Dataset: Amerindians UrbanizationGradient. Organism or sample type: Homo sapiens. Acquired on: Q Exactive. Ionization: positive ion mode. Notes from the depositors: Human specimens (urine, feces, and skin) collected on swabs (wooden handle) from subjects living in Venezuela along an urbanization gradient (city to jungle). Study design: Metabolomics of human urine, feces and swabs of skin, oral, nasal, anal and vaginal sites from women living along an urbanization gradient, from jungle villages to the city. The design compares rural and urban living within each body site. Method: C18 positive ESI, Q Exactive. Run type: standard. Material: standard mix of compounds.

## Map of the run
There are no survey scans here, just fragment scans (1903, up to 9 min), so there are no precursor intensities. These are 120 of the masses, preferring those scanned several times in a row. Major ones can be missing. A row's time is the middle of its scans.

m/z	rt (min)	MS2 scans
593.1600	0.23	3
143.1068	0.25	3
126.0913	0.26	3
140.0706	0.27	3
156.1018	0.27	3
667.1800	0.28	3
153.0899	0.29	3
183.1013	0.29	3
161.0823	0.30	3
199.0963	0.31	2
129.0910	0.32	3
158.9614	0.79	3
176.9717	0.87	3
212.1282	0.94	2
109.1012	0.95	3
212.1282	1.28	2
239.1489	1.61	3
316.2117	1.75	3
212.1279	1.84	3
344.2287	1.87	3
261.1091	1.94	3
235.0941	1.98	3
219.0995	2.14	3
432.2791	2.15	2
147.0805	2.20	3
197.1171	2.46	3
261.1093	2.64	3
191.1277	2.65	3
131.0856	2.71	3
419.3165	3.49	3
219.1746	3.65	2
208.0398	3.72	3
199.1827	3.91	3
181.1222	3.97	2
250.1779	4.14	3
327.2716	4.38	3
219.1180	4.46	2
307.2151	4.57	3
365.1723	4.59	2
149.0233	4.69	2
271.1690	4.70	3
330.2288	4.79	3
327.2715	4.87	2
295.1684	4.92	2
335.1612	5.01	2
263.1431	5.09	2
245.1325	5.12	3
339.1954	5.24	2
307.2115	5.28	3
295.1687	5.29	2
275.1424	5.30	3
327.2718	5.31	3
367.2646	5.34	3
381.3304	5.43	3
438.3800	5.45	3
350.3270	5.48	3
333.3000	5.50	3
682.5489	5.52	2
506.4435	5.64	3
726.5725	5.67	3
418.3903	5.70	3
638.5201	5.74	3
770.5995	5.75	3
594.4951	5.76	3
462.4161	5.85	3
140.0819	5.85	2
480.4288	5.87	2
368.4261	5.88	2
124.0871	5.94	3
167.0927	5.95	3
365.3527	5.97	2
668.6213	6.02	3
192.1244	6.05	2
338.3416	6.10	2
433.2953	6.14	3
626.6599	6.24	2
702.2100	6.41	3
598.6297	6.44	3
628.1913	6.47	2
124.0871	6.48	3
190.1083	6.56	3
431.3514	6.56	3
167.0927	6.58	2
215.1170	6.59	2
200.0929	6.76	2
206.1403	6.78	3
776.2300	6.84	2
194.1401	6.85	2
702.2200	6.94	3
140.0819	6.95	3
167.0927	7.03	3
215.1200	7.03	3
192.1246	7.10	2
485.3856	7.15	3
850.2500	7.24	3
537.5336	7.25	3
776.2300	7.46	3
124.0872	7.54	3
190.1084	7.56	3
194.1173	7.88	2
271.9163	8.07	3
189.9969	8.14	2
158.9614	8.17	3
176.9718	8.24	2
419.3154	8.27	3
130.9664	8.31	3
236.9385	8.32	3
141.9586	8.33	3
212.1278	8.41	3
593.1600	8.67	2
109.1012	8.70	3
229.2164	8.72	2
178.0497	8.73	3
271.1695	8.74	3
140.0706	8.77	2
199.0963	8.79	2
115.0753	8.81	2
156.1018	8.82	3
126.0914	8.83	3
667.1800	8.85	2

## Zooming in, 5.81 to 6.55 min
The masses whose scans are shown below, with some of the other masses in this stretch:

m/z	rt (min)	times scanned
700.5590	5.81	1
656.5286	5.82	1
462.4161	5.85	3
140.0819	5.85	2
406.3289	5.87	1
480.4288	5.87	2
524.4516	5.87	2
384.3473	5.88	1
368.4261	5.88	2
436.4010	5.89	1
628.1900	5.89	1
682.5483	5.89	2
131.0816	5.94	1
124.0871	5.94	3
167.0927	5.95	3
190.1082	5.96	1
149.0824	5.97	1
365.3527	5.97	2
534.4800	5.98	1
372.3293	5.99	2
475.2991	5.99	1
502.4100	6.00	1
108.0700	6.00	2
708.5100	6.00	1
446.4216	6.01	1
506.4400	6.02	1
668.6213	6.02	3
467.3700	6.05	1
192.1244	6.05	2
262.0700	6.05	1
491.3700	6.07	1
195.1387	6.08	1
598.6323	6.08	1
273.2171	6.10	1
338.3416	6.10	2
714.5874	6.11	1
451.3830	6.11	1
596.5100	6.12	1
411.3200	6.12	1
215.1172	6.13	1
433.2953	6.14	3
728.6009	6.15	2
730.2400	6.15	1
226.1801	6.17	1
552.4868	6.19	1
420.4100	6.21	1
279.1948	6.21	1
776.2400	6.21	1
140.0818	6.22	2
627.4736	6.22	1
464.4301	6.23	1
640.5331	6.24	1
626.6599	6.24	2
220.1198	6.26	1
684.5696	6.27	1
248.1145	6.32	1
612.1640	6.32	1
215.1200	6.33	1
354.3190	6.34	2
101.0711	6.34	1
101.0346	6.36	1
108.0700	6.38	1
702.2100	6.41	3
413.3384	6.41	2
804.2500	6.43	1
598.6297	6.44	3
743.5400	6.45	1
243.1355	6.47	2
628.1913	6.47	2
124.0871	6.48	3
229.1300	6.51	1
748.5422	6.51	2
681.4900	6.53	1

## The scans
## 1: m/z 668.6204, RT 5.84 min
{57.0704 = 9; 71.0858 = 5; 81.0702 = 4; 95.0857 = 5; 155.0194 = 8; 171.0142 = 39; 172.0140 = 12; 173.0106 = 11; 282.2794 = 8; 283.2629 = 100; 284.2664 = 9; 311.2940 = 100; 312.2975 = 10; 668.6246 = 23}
Tentative composition C41H82NO5+.
Peaks:
- 57.0704 C4H9+
- 71.0858 C5H11+
- 81.0702 C6H9+
- 95.0857 C7H11+
- 282.2794 C18H36NO+
- 283.2629 C18H35O2+
- 311.2940 C20H39O2+
- 668.6246 C41H82NO5+ precursor

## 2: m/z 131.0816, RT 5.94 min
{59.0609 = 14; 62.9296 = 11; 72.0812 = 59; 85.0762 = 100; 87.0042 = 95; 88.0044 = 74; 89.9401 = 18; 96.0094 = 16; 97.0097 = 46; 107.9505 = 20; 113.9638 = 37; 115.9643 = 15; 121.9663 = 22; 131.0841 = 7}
Tentative composition C5H11N2O2+. Much of the strong signal is not assigned to this ion.

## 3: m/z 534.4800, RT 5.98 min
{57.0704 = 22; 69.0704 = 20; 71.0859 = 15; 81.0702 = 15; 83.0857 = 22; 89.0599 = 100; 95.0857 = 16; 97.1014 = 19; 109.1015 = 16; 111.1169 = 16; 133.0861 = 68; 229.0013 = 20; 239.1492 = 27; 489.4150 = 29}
Low-mass fragments fit 111.1169 C8H15+, 109.1015 C8H13+, 97.1014 C7H13+, 95.0857 C7H11+, 89.0599 C4H9O2+, 83.0857 C6H11+, 81.0702 C6H9+, 71.0859 C5H11+, 69.0704 C5H9+, 57.0704 C4H9+.

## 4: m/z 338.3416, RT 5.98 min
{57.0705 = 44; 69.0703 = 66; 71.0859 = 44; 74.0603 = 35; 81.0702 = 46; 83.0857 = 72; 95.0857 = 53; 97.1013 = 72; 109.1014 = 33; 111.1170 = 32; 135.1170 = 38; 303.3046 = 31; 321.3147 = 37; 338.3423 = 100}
C22H44NO+; most likely C22H43NO as [M+H]+. No structure assigned.
Peaks:
- 57.0705 C4H9+
- 69.0703 C5H9+
- 71.0859 C5H11+
- 74.0603 C3H8NO+
- 81.0702 C6H9+
- 83.0857 C6H11+
- 95.0857 C7H11+
- 97.1013 C7H13+
- 109.1014 C8H13+
- 111.1170 C8H15+
- 135.1170 C10H15+
- 303.3046 C22H39+ loss of H2O + NH3
- 321.3147 C22H41O+ loss of NH3
- 338.3423 C22H44NO+ precursor

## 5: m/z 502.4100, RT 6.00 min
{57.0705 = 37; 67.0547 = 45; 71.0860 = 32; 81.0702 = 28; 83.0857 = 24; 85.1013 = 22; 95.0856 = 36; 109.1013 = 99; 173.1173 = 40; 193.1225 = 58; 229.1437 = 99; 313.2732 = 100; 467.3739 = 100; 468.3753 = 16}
Tentative composition C28H56NO6+.
Peaks:
- 57.0705 C4H9+
- 67.0547 C5H7+
- 71.0860 C5H11+
- 81.0702 C6H9+
- 83.0857 C6H11+
- 85.1013 C6H13+
- 95.0856 C7H11+
- 109.1013 C8H13+
- 173.1173 C9H17O3+
- 193.1225 C12H17O2+
- 229.1437 C12H21O4+
- 313.2732 C19H37O3+
- 467.3739 C28H51O5+ loss of H2O + NH3

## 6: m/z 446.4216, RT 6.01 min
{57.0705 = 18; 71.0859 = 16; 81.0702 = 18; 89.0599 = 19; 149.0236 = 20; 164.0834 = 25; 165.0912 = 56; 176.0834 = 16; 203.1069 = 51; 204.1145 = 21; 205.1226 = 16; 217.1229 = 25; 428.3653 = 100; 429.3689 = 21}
Low-mass fragments fit 89.0599 C4H9O2+, 81.0702 C6H9+, 71.0859 C5H11+, 57.0705 C4H9+.

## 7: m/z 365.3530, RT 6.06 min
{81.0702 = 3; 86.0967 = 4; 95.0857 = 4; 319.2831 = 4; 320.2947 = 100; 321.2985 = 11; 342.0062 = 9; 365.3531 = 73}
C23H45N2O+; most likely C23H44N2O as [M+H]+. No structure assigned. Likely class: Fatty Acyls.
Structure candidates for C23H44N2O [M+H]+, most likely first:
- N-[3-(dimethylamino)propyl]octadeca-9,12-dienamide, CCCCCC=CCC=CCCCCCCCC(=O)NCCCN(C)C, p=59%
- other, p=41%
Peaks:
- 86.0967 C5H12N+
- 320.2947 C21H38NO+ loss of C2H7N
- 365.3531 C23H45N2O+ precursor

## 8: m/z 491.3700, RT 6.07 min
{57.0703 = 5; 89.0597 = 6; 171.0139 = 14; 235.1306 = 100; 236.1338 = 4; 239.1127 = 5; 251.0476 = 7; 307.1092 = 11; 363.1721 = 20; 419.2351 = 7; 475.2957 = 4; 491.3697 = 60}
C28H52NaO5+; most likely C28H52O5 as [M+Na]+. No structure assigned.
Peaks:
- 57.0703 C4H9+
- 235.1306 C12H20NaO3+
- 491.3697 C28H52NaO5+ precursor

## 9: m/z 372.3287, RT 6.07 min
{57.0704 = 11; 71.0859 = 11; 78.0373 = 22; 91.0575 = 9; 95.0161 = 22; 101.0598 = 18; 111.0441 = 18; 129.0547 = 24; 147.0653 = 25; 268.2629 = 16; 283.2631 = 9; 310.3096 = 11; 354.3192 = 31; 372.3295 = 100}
Precursor loses H2O to 354.3192. Low-mass fragments fit 71.0859 C5H11+, 57.0704 C4H9+.

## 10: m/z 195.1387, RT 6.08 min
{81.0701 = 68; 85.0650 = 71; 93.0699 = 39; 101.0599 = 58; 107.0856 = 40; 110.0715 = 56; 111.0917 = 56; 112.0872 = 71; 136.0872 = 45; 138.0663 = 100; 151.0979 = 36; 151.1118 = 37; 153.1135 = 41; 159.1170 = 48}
Precursor loses 2 H2O to 159.1170. Low-mass fragments fit 107.0856 C8H11+, 93.0699 C7H9+, 81.0701 C6H9+.

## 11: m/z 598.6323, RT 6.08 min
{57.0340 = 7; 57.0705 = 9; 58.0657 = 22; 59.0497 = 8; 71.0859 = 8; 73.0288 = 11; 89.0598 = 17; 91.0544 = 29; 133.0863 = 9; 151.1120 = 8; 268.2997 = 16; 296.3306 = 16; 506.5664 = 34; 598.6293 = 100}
C42H80N+; most likely C42H80N as [M]+. No structure assigned.
Structure candidates for C42H80N [M]+, most likely first:
- benzyl-di(heptadecyl)-methylazanium, CCCCCCCCCCCCCCCCC[N+](C)(CCCCCCCCCCCCCCCCC)Cc1ccccc1, p=11%
- CCCCCCCCCCCCCCCCCC[N+](C)(CCCCCCCCCCCCCCCC)Cc1ccccc1 (in silico), p=4%
- other, p=85%
Peaks:
- 57.0705 C4H9+
- 58.0657 C3H8N+
- 71.0859 C5H11+
- 91.0544 C7H7+
- 268.2997 C18H38N+
- 296.3306 C20H42N+
- 506.5664 C35H72N+ loss of C7H8
- 598.6293 C42H80N+ precursor

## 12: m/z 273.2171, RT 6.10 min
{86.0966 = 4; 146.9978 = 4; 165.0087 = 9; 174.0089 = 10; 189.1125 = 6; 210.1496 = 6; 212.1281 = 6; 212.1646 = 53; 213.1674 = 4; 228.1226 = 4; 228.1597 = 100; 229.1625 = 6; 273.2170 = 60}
Tentative composition C14H29N2O3+.
Structure candidates for C14H28N2O3 [M+H]+, most likely first:
- 9-[3-(dimethylamino)propylamino]-9-oxononanoic acid, CN(C)CCCNC(=O)CCCCCCCC(=O)O, p=21%
- other, p=79%
Peaks:
- 86.0966 C5H12N+
- 210.1496 C12H20NO2+
- 212.1646 C12H22NO2+ loss of C2H7NO
- 228.1597 C12H22NO3+ loss of C2H7N
- 273.2170 C14H29N2O3+ precursor

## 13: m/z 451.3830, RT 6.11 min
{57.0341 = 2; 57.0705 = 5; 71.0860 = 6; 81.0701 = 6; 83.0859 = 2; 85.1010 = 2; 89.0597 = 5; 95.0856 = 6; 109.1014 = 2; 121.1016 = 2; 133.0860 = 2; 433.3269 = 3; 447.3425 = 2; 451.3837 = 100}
Low-mass fragments fit 121.1016 C9H13+, 109.1014 C8H13+, 95.0856 C7H11+, 89.0597 C4H9O2+, 85.1010 C6H13+, 83.0859 C6H11+, 81.0701 C6H9+, 71.0860 C5H11+, 57.0705 C4H9+, 57.0341 C3H5O+.

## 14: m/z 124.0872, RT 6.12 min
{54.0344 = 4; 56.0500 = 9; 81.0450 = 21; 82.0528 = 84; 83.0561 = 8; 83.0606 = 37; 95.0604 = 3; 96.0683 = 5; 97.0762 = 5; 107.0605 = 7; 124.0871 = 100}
Ion formula C6H10N3+; adduct and structure open.
Peaks:
- 54.0344 C3H4N+ loss of C3H6N2
- 56.0500 C3H6N+ loss of C3H4N2
- 81.0450 C4H5N2+ loss of C2H5N
- 83.0606 C4H7N2+ loss of C2H3N
- 97.0762 C5H9N2+ loss of HCN
- 107.0605 C6H7N2+ loss of NH3
- 124.0871 C6H10N3+ precursor

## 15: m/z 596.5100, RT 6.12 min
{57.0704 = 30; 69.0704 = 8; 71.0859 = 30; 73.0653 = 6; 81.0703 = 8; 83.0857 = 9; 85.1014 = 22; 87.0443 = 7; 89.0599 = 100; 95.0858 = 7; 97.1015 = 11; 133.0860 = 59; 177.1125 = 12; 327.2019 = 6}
C32H70NO8+; most likely C32H66O8 as [M+NH4]+. No structure assigned.
Structure candidates for C32H66O8 [M+NH4]+, most likely first:
- CCCCCCCCCCCCCCCCCCOCCOCCOCCOCCOCCOCCOCCO, p=51%
- other, p=49%
Peaks:
- 57.0704 C4H9+
- 69.0704 C5H9+
- 71.0859 C5H11+
- 73.0653 C4H9O+
- 81.0703 C6H9+
- 83.0857 C6H11+
- 85.1014 C6H13+
- 87.0443 C4H7O2+
- 95.0858 C7H11+
- 97.1015 C7H13+
- 327.2019 C14H31O8+

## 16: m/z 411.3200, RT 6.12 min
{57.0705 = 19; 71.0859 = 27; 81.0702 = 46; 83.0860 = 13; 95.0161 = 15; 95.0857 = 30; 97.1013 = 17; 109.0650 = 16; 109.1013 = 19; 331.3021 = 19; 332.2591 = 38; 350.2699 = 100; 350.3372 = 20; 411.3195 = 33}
Candidate ion formulas, none certain: C23H43N2O4+, score 0.78. Top candidate: [M+H]+ of C23H42N2O4. Assuming C23H43N2O4+: fragment formulas: 350.2699 C21H36NO3+, 332.2591 C21H34NO2+, 109.1013 C8H13+, 109.0650 C7H9O+, 97.1013 C7H13+, 95.0857 C7H11+, 83.0860 C6H11+, 81.0702 C6H9+, 71.0859 C5H11+, 57.0705 C4H9+.

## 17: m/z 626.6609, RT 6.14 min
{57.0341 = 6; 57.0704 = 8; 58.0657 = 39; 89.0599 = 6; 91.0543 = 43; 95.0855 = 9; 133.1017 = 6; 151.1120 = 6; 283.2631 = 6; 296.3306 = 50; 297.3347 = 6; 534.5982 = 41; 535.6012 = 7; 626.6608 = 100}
Tentatively benzyl-methyl-dioctadecylazanium, CCCCCCCCCCCCCCCCCC[N+](C)(CCCCCCCCCCCCCCCCCC)Cc1ccccc1 or a related isomer (C44H84N, [M]+).
Peaks:
- 57.0704 C4H9+
- 58.0657 C3H8N+
- 91.0543 C7H7+
- 95.0855 C7H11+
- 133.1017 C10H13+
- 296.3306 C20H42N+
- 534.5982 C37H76N+ loss of C7H8
- 626.6608 C44H84N+ precursor

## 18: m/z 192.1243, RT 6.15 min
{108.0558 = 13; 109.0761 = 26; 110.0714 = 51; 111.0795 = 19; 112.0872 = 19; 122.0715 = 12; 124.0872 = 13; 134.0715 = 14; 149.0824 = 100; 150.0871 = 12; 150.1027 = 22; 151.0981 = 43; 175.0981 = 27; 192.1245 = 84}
Ion formula C9H14N5+; adduct and structure open.
Peaks:
- 108.0558 C5H6N3+ loss of C4H8N2
- 109.0761 C6H9N2+ loss of C3H5N3
- 110.0714 C5H8N3+ loss of C4H6N2
- 112.0872 C5H10N3+ loss of C4H4N2
- 122.0715 C6H8N3+ loss of C3H6N2
- 124.0872 C6H10N3+ loss of C3H4N2
- 134.0715 C7H8N3+ loss of C2H6N2
- 149.0824 C7H9N4+ loss of C2H5N
- 150.1027 C8H12N3+ loss of CH2N2
- 151.0981 C7H11N4+ loss of C2H3N
- 175.0981 C9H11N4+ loss of NH3
- 192.1245 C9H14N5+ precursor

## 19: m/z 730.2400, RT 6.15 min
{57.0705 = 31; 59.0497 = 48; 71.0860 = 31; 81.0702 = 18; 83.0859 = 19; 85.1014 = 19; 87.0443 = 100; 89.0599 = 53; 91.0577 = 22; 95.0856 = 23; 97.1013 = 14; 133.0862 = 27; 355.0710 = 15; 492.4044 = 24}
Candidate ion formulas, none certain: C28H44NO21+, score 0.56; C26H45NNaO21+, score 0.09. Assuming C28H44NO21+: peaks explained: 133.0862 C6H13O3+, 97.1013 C7H13+, 95.0856 C7H11+, 89.0599 C4H9O2+, 87.0443 C4H7O2+, 85.1014 C6H13+, 83.0859 C6H11+, 81.0702 C6H9+, 71.0860 C5H11+, 59.0497 C3H7O+, 57.0705 C4H9+.

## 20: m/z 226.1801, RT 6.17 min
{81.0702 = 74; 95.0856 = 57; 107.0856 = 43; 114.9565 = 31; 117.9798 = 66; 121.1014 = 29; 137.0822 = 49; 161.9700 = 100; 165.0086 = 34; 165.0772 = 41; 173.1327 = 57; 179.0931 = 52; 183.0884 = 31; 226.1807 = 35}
C13H24NO2+; most likely C13H23NO2 as [M+H]+. No structure assigned.

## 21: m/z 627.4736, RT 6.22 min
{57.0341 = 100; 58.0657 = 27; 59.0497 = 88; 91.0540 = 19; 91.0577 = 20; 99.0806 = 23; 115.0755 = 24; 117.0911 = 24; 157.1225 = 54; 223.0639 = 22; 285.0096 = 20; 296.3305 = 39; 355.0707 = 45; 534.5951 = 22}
Low-mass fragments fit 91.0540 C7H7+, 59.0497 C3H7O+, 58.0657 C3H8N+, 57.0341 C3H5O+.

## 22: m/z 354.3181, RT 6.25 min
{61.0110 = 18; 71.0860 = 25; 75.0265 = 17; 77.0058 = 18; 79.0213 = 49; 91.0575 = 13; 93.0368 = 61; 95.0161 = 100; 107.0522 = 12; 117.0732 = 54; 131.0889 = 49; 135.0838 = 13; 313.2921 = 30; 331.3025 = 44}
Low-mass fragments fit 71.0860 C5H11+.

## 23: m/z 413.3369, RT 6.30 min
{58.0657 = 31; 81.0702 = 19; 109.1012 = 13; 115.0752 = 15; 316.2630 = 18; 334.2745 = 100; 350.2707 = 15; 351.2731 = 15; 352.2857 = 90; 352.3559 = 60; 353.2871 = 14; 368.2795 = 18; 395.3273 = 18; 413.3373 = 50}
Precursor loses H2O to 395.3273, C2H7N to 368.2795. Low-mass fragments fit 109.1012 C8H13+, 81.0702 C6H9+, 58.0657 C3H8N+.

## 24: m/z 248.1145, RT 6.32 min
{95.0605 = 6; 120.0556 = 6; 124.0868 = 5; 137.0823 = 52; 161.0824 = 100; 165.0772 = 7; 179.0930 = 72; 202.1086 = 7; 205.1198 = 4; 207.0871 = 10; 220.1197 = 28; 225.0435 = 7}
Tentative composition C11H14N5O2+.
Peaks:
- 95.0605 C5H7N2+
- 120.0556 C6H6N3+
- 124.0868 C6H10N3+
- 137.0823 C6H9N4+
- 161.0824 C8H9N4+ loss of C3H5NO2
- 165.0772 C7H9N4O+ loss of C4H5NO
- 179.0930 C8H11N4O+ loss of C3H3NO
- 202.1086 C10H12N5+ loss of CH2O2
- 207.0871 C9H11N4O2+ loss of C2H3N
- 220.1197 C10H14N5O+ loss of CO

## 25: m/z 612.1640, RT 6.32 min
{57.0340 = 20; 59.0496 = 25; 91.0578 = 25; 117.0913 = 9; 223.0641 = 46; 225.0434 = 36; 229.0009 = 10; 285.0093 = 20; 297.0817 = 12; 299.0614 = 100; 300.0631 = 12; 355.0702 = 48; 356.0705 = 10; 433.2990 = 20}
Likely siloxane background ion.

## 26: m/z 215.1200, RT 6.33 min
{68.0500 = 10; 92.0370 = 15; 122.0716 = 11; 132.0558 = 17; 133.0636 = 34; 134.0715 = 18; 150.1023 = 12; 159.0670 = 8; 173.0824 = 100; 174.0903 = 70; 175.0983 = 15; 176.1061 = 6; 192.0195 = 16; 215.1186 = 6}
Low-mass fragments fit 68.0500 C4H6N+.

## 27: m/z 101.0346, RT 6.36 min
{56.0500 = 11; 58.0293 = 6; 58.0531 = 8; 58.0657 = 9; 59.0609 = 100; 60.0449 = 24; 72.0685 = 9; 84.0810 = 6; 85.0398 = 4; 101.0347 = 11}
C3H5N2O2+; most likely C3H4N2O2 as [M+H]+. No structure assigned. Much of the strong signal is not assigned to this ion.

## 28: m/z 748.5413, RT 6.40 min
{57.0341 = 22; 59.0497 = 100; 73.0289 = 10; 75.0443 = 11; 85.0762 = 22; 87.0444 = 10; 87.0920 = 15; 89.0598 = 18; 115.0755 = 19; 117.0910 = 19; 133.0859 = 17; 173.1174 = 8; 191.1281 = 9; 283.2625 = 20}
C36H78NO14+; most likely C36H74O14 as [M+NH4]+. No structure assigned.
Peaks:
- 57.0341 C3H5O+
- 59.0497 C3H7O+
- 73.0289 C3H5O2+
- 75.0443 C3H7O2+
- 87.0444 C4H7O2+
- 89.0598 C4H9O2+
- 115.0755 C6H11O2+
- 117.0910 C6H13O2+
- 133.0859 C6H13O3+
- 173.1174 C9H17O3+
- 191.1281 C9H19O4+
- 283.2625 C18H35O2+

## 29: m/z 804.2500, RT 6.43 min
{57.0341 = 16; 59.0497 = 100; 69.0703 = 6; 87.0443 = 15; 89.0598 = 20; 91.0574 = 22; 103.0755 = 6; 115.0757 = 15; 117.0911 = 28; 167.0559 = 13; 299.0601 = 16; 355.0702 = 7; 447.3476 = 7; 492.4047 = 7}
Low-mass fragments fit 115.0757 C6H11O2+, 89.0598 C4H9O2+, 87.0443 C4H7O2+, 69.0703 C5H9+, 59.0497 C3H7O+, 57.0341 C3H5O+.

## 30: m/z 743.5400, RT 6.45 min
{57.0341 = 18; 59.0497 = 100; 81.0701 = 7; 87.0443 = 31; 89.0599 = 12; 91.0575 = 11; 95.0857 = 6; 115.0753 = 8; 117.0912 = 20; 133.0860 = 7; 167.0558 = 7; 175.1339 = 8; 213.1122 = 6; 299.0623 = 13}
Low-mass fragments fit 95.0857 C7H11+, 89.0599 C4H9O2+, 87.0443 C4H7O2+, 81.0701 C6H9+, 59.0497 C3H7O+, 57.0341 C3H5O+.

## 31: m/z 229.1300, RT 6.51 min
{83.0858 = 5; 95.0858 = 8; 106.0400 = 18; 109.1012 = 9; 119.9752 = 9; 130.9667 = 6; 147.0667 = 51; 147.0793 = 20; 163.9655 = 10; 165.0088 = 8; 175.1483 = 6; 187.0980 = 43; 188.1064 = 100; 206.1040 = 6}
Low-mass fragments fit 109.1012 C8H13+, 95.0858 C7H11+, 83.0858 C6H11+.

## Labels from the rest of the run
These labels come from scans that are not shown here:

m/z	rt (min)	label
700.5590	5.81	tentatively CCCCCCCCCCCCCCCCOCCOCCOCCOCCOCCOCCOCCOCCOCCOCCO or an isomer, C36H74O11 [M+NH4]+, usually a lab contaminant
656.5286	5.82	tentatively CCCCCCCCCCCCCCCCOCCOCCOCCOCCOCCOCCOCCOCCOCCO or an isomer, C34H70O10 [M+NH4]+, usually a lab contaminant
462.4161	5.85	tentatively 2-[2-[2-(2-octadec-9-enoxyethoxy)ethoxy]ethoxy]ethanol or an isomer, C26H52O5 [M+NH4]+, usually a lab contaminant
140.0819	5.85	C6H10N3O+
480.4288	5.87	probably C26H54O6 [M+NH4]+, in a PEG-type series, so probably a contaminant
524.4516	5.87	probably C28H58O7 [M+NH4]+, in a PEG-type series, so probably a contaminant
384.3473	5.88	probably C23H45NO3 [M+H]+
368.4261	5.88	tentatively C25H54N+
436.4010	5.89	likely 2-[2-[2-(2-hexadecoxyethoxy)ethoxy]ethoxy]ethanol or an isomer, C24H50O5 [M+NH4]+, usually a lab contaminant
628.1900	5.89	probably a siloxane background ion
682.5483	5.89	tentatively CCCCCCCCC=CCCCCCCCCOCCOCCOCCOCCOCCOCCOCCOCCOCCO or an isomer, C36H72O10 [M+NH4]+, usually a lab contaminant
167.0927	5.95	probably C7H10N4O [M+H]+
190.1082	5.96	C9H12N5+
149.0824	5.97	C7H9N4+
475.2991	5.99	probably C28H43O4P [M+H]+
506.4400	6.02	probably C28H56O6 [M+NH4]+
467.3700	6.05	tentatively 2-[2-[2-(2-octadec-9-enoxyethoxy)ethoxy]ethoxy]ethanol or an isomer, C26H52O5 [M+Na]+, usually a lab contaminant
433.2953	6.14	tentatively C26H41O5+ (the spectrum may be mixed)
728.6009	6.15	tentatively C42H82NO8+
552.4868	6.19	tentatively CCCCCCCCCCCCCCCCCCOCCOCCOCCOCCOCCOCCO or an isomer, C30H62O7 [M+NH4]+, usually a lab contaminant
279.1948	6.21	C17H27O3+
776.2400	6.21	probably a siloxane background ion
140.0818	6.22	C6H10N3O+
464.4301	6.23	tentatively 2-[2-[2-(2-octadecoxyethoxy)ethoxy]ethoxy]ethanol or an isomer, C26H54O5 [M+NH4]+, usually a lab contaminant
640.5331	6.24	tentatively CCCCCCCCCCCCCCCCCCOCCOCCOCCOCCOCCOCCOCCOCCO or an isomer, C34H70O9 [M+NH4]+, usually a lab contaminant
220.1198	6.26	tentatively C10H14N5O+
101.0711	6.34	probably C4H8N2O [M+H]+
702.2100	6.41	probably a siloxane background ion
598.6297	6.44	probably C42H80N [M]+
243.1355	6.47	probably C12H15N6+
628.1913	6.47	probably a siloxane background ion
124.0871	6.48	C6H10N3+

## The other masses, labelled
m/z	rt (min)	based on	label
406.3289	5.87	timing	probably [M+Na]+ of the molecule that gives 384.3473 (C23H45NO3)
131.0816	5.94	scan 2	tentatively C5H11N2O2+ (the spectrum may be mixed)
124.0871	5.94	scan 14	C6H10N3+
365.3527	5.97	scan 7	probably C23H44N2O [M+H]+
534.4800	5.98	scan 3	no label
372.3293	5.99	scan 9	no label
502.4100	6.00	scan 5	tentatively C28H56NO6+
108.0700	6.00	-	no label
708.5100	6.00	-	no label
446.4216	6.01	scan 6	no label
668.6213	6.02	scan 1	tentatively C41H82NO5+
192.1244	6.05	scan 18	C9H14N5+
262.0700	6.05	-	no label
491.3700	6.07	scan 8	probably C28H52O5 [M+Na]+
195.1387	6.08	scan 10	no label
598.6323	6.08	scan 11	probably C42H80N [M]+
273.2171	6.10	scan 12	tentatively C14H29N2O3+
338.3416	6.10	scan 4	probably C22H43NO [M+H]+
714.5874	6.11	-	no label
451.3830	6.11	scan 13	no label
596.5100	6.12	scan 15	probably C32H66O8 [M+NH4]+, in a PEG-type series, so probably a contaminant
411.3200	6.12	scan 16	no label
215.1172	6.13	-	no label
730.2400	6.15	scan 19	no label
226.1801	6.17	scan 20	probably C13H23NO2 [M+H]+
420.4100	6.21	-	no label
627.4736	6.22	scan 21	no label
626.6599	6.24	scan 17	tentatively benzyl-methyl-dioctadecylazanium or an isomer, C44H84N [M]+, usually a lab contaminant
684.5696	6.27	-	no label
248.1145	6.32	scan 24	tentatively C11H14N5O2+
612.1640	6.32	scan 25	probably a siloxane background ion
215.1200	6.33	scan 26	no label
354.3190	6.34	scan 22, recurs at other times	no label (perhaps background, or a peak's tail)
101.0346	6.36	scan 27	probably C3H4N2O2 [M+H]+ (the spectrum may be mixed)
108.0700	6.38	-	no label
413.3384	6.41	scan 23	no label
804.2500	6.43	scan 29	no label
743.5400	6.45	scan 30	no label
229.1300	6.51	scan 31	no label
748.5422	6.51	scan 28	probably C36H74O14 [M+NH4]+
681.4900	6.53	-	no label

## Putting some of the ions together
- At 5.88 min, 2 masses probably come from one molecule, C23H45NO3: 384.3473 [M+H]+ and 406.3289 [M+Na]+.